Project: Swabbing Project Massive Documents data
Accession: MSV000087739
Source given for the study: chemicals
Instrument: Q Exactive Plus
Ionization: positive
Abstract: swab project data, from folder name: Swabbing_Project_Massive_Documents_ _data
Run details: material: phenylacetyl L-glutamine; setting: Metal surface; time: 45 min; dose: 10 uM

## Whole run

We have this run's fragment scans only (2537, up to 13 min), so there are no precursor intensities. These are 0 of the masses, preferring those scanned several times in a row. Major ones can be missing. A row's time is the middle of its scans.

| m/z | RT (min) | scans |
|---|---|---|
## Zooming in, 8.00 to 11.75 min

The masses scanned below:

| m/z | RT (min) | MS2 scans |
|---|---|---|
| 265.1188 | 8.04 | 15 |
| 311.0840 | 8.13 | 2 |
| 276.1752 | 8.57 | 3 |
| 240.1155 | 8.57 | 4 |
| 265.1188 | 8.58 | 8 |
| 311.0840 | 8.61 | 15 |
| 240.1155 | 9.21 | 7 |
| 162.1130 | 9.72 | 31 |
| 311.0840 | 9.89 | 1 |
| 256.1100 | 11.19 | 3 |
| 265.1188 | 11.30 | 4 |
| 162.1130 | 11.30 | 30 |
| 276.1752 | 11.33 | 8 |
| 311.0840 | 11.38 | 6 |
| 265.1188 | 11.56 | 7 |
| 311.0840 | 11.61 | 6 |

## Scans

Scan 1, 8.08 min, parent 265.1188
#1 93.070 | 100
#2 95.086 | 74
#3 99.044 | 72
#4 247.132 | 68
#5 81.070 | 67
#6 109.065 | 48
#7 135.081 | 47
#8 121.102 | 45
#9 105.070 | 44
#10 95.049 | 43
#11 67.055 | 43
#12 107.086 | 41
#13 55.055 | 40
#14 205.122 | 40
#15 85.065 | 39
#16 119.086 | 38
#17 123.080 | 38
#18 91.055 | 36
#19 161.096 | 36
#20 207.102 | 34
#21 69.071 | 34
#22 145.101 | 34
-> Likely Phenylacetylglutamine, NC(=O)CCC(NC(=O)Cc1ccccc1)C(=O)O (C13H16N2O4, [M+H]+). A better scan would help confirm this. Confidence 0.73.
Possible structures for C13H16N2O4 [M+H]+ (probability):
- Phenylacetylglutamine, NC(=O)CCC(NC(=O)Cc1ccccc1)C(=O)O, p=0.73
- other, p=0.27
Peak formulas, by exact mass:
- 55.055: C4H7+
- 67.055: C5H7+
- 69.071: C5H9+
- 81.070: C6H9+
- 85.065: C5H9O+
- 91.055: C7H7+ benzyl/tropylium
- 93.070: C7H9+ from *Cc1ccccc1
- 95.049: C6H7O+
- 95.086: C7H11+
- 99.044: C5H7O2+
- 105.070: C8H9+
- 107.086: C8H11+
- 109.065: C7H9O+
- 119.086: C9H11+
- 121.102: C9H13+
- 135.081: C9H11O+
- 145.101: C11H13+
- 161.096: C11H13O+
- 207.102: C12H15O3+ (loss of CH2N2O)

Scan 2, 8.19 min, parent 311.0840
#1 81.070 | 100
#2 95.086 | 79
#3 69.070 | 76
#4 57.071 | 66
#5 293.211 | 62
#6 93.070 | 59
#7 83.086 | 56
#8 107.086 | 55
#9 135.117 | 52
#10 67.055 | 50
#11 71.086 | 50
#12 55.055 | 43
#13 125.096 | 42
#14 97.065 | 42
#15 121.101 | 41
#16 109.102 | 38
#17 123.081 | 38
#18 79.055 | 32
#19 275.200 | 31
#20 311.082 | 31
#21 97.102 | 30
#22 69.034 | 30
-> Low-mass fragments fit 109.102 C8H13+, 107.086 C8H11+, 97.102 C7H13+, 97.065 C6H9O+, 95.086 C7H11+, 93.070 C7H9+, 83.086 C6H11+, 81.070 C6H9+, 79.055 C6H7+, 71.086 C5H11+, 69.070 C5H9+, 69.034 C4H5O+, 67.055 C5H7+, 57.071 C4H9+, 55.055 C4H7+. Tentative formulas, best first: C19H16ClO2+ 0.42; C18H16O3P+ 0.42.

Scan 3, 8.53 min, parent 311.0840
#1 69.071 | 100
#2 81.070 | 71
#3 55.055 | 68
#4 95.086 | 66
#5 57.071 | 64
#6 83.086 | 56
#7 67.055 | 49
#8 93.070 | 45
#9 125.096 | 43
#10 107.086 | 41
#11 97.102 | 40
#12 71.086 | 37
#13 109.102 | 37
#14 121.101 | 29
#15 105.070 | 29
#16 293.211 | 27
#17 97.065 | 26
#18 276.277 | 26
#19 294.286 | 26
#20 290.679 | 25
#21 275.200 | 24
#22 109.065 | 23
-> Low-mass fragments fit 109.102 C8H13+, 107.086 C8H11+, 105.070 C8H9+, 97.102 C7H13+, 95.086 C7H11+, 93.070 C7H9+, 83.086 C6H11+, 81.070 C6H9+, 71.086 C5H11+, 69.071 C5H9+, 67.055 C5H7+, 57.071 C4H9+, 55.055 C4H7+. Tentative formulas, best first: C19H16ClO2+ 0.41; C18H16O3P+ 0.41.

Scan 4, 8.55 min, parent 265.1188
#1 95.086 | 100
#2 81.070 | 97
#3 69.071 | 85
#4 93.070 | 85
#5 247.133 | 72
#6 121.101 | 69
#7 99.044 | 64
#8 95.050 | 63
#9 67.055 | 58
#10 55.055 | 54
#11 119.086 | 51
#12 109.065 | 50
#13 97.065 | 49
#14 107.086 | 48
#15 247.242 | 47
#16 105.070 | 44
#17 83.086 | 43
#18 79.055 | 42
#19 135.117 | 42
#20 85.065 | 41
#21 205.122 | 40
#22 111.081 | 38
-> Likely Phenylacetylglutamine, NC(=O)CCC(NC(=O)Cc1ccccc1)C(=O)O (C13H16N2O4, [M+H]+). A better scan would help confirm this. Confidence 0.75.
Possible structures for C13H16N2O4 [M+H]+ (probability):
- Phenylacetylglutamine, NC(=O)CCC(NC(=O)Cc1ccccc1)C(=O)O, p=0.75
- other, p=0.25
Peak formulas, by exact mass:
- 55.055: C4H7+
- 67.055: C5H7+
- 69.071: C5H9+
- 79.055: C6H7+ from *c1ccccc1
- 81.070: C6H9+
- 83.086: C6H11+
- 85.065: C5H9O+
- 93.070: C7H9+ from *Cc1ccccc1
- 95.050: C6H7O+
- 95.086: C7H11+
- 97.065: C6H9O+
- 99.044: C5H7O2+
- 105.070: C8H9+
- 107.086: C8H11+
- 109.065: C7H9O+
- 111.081: C7H11O+
- 119.086: C9H11+
- 121.101: C9H13+
- 135.117: C10H15+

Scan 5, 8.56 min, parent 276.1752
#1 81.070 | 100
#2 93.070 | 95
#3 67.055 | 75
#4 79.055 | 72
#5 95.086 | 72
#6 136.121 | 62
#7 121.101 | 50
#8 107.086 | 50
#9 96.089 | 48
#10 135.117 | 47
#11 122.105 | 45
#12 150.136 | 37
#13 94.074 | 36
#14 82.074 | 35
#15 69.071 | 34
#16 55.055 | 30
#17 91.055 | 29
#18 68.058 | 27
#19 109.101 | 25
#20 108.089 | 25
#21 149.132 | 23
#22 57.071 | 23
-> The ion is C20H22N+. A better scan would help confirm this. Confidence 0.96.
Peak formulas, by exact mass:
- 55.055: C4H7+
- 57.071: C4H9+
- 67.055: C5H7+
- 69.071: C5H9+
- 79.055: C6H7+
- 81.070: C6H9+
- 91.055: C7H7+
- 93.070: C7H9+
- 95.086: C7H11+
- 107.086: C8H11+
- 109.101: C8H13+
- 121.101: C9H13+
- 135.117: C10H15+
- 149.132: C11H17+

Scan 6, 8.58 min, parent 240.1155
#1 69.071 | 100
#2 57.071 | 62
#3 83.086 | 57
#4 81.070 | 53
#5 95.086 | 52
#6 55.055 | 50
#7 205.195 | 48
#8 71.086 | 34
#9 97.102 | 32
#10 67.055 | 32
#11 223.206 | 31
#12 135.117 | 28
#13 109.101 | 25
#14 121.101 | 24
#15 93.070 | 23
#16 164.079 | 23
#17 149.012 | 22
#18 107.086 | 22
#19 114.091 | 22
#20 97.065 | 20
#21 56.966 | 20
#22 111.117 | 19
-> Tentative composition C13H19ClNO+. Confidence 0.53.
Peak formulas, by exact mass:
- 55.055: C4H7+
- 57.071: C4H9+
- 67.055: C5H7+
- 69.071: C5H9+
- 71.086: C5H11+
- 81.070: C6H9+
- 83.086: C6H11+
- 93.070: C7H9+
- 95.086: C7H11+
- 97.065: C6H9O+
- 97.102: C7H13+
- 107.086: C8H11+
- 109.101: C8H13+
- 111.117: C8H15+
- 114.091: C6H12NO+
- 121.101: C9H13+
- 135.117: C10H15+

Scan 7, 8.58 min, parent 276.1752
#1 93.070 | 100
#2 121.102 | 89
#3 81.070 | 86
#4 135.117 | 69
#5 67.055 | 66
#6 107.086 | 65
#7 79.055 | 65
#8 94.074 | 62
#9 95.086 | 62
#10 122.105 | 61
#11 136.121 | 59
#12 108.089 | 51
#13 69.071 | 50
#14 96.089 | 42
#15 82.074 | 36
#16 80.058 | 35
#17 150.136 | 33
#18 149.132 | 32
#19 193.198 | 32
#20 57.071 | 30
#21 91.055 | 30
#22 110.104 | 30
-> The ion is C20H22N+. A better scan would help confirm this. Confidence 0.97.
Peak formulas, by exact mass:
- 57.071: C4H9+
- 67.055: C5H7+
- 69.071: C5H9+
- 79.055: C6H7+
- 81.070: C6H9+
- 91.055: C7H7+
- 93.070: C7H9+
- 95.086: C7H11+
- 107.086: C8H11+
- 121.102: C9H13+
- 135.117: C10H15+
- 149.132: C11H17+

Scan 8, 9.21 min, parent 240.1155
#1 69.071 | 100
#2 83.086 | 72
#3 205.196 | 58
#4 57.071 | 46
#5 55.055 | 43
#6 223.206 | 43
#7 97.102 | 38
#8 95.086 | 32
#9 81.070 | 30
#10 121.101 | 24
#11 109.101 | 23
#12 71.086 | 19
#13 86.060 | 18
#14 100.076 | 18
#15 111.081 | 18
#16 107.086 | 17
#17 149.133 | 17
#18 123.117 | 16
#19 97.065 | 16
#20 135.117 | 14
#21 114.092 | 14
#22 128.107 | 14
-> Tentative composition C13H19ClNO+. Confidence 0.53.
Peak formulas, by exact mass:
- 55.055: C4H7+
- 57.071: C4H9+
- 69.071: C5H9+
- 71.086: C5H11+
- 81.070: C6H9+
- 83.086: C6H11+
- 86.060: C4H8NO+
- 95.086: C7H11+
- 97.065: C6H9O+
- 97.102: C7H13+
- 100.076: C5H10NO+
- 107.086: C8H11+
- 109.101: C8H13+
- 111.081: C7H11O+
- 114.092: C6H12NO+
- 121.101: C9H13+
- 123.117: C9H15+
- 128.107: C7H14NO+
- 135.117: C10H15+
- 149.133: C11H17+ (loss of C2H2ClNO)

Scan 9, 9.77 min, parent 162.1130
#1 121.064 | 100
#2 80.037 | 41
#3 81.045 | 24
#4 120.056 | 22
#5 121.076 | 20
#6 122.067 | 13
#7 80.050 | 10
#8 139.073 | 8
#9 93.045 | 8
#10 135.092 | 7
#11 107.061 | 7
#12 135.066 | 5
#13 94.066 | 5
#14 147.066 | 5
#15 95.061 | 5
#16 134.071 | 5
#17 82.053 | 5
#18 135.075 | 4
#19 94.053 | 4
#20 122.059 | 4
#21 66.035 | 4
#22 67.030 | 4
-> The ion is C7H16NO3+. A better scan would help confirm this. Some main peaks are unassigned, so the spectrum may be mixed.

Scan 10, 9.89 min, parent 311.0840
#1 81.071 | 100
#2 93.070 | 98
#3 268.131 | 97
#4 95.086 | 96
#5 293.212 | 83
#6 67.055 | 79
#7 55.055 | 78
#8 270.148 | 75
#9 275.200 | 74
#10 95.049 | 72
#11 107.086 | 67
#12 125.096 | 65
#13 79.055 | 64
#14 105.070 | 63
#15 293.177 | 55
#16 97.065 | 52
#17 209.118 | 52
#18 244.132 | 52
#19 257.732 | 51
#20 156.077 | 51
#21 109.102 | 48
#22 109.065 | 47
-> Tentative composition C12H15N4O4S+. The call may need more than this one scan. Confidence 0.60.
Possible structures for C12H14N4O4S [M+H]+ (probability):
- Sulfadimethoxine, COc1cc(NS(=O)(=O)c2ccc(N)cc2)nc(OC)n1, p=0.38
- sulphamoprine, COc1cc(OC)nc(NS(=O)(=O)c2ccc(N)cc2)n1, p=0.09
- Sulfadoxine, COc1ncnc(NS(=O)(=O)c2ccc(N)cc2)c1OC, p=0.03
- other, p=0.50
Peak formulas, by exact mass:
- 55.055: C4H7+
- 67.055: C5H7+
- 79.055: C6H7+
- 81.071: C6H9+
- 93.070: C7H9+
- 95.049: C6H7O+
- 95.086: C7H11+
- 97.065: C6H9O+
- 105.070: C8H9+
- 107.086: C8H11+
- 109.065: C7H9O+
- 109.102: C8H13+
- 125.096: C8H13O+
- 156.077: C6H10N3O2+
- 209.118: C10H15N3O2+•

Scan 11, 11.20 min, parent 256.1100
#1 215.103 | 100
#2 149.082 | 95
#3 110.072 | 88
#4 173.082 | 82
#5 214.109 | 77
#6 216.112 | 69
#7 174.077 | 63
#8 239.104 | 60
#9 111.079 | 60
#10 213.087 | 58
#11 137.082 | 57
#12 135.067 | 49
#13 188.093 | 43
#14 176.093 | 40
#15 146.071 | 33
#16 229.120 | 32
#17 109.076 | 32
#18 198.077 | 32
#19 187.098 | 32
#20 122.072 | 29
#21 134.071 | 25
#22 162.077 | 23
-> Reads as magnesium adduct ion (MgC18H16+). Confidence 0.51.

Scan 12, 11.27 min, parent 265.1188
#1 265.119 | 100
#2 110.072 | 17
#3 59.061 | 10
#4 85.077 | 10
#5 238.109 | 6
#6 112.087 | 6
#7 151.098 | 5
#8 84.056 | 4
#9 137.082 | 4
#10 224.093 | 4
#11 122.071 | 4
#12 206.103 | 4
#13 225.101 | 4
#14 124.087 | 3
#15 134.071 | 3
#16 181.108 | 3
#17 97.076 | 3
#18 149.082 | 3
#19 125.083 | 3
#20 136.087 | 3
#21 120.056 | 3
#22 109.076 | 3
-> Tentative composition C13H17N2O4+. A better scan would help confirm this. Confidence 0.77.
Peak formulas, by exact mass:
- 59.061: C2H7N2+
- 85.077: C4H9N2+
- 97.076: C5H9N2+
- 109.076: C6H9N2+
- 224.093: C11H14NO4+ (loss of C2H3N)
- 225.101: C11H15NO4+•
- 238.109: C12H16NO4+ (loss of HCN)
- 265.119: precursor

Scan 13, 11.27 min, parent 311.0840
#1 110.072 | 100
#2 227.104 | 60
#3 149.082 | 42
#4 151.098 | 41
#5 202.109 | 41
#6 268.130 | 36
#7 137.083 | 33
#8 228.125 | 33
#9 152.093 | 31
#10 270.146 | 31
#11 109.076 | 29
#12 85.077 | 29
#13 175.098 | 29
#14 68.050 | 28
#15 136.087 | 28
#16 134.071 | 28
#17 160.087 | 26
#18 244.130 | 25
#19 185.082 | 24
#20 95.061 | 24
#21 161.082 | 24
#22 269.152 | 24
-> Low-mass fragments fit 109.076 C6H9N2+, 95.061 C5H7N2+, 85.077 C4H9N2+, 68.050 C4H6N+.

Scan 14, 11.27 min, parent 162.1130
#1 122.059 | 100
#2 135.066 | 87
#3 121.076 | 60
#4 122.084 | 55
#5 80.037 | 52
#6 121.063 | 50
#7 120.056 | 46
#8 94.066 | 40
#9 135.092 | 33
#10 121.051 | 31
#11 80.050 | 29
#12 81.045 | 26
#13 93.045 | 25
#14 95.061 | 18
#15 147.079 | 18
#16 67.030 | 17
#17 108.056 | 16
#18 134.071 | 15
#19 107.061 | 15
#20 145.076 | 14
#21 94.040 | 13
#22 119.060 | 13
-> The ion is C7H16NO3+. A better scan would help confirm this. Some main peaks are unassigned, so the spectrum may be mixed.

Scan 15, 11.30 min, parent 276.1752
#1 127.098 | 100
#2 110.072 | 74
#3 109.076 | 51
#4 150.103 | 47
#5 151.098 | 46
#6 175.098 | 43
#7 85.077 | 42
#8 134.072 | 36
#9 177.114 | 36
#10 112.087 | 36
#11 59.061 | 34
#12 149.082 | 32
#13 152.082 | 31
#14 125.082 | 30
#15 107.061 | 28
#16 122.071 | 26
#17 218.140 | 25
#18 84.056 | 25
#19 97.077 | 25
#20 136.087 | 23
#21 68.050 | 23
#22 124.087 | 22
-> Low-mass fragments fit 97.077 C5H9N2+, 85.077 C4H9N2+, 68.050 C4H6N+, 59.061 C2H7N2+.

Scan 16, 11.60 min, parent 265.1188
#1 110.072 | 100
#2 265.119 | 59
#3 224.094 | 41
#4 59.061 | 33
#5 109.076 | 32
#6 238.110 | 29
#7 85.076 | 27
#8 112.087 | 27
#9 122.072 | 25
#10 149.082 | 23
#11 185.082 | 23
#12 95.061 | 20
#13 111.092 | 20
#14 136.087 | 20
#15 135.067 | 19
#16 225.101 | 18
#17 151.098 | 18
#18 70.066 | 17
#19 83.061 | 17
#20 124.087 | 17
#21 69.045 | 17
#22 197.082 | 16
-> Tentative composition C13H17N2O4+. A better scan would help confirm this. Confidence 0.79.
Peak formulas, by exact mass:
- 59.061: C2H7N2+
- 69.045: C3H5N2+
- 70.066: C4H8N+
- 83.061: C4H7N2+
- 85.076: C4H9N2+
- 95.061: C5H7N2+
- 109.076: C6H9N2+
- 111.092: C6H11N2+
- 135.067: C8H9NO+•
- 185.082: C9H13O4+ (loss of C4H4N2)
- 197.082: C10H13O4+ (loss of C3H4N2)
- 225.101: C11H15NO4+•
- 265.119: precursor

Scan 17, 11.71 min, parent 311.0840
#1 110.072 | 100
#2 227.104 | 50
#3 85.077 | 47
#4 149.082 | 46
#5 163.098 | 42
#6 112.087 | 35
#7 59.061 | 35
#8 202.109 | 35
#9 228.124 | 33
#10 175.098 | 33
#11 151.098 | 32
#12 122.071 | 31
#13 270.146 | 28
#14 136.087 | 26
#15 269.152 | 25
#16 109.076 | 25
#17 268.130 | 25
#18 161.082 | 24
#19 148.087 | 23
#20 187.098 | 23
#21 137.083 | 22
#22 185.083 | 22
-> Low-mass fragments fit 109.076 C6H9N2+, 85.077 C4H9N2+, 59.061 C2H7N2+.

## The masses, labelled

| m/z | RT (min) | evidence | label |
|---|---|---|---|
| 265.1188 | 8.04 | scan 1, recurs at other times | likely Phenylacetylglutamine, C13H16N2O4 [M+H]+ (perhaps background, or a peak's tail) |
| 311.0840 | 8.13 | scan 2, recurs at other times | unassigned (perhaps background, or a peak's tail) |
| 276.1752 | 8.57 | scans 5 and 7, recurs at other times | probably C20H22N+ (perhaps background, or a peak's tail) |
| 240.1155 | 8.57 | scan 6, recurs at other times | tentatively C13H19ClNO+ (perhaps background, or a peak's tail) |
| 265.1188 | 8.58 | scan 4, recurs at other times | likely Phenylacetylglutamine, C13H16N2O4 [M+H]+ (perhaps background, or a peak's tail) |
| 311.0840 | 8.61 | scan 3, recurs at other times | unassigned (perhaps background, or a peak's tail) |
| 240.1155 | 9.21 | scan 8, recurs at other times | tentatively C13H19ClNO+ (perhaps background, or a peak's tail) |
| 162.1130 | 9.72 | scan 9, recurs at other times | probably C7H16NO3+ (the spectrum may be mixed) (perhaps background, or a peak's tail) |
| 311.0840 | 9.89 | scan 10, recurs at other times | tentatively C12H15N4O4S+ (perhaps background, or a peak's tail) |
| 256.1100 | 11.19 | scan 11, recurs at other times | probably a magnesium adduct ion (perhaps background, or a peak's tail) |
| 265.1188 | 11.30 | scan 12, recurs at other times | tentatively C13H17N2O4+ (perhaps background, or a peak's tail) |
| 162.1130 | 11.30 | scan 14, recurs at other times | probably C7H16NO3+ (the spectrum may be mixed) (perhaps background, or a peak's tail) |
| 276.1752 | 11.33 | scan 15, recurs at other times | unassigned (perhaps background, or a peak's tail) |
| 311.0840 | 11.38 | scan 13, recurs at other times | unassigned (perhaps background, or a peak's tail) |
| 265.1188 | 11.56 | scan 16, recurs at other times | tentatively C13H17N2O4+ (perhaps background, or a peak's tail) |
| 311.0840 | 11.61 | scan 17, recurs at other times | unassigned (perhaps background, or a peak's tail) |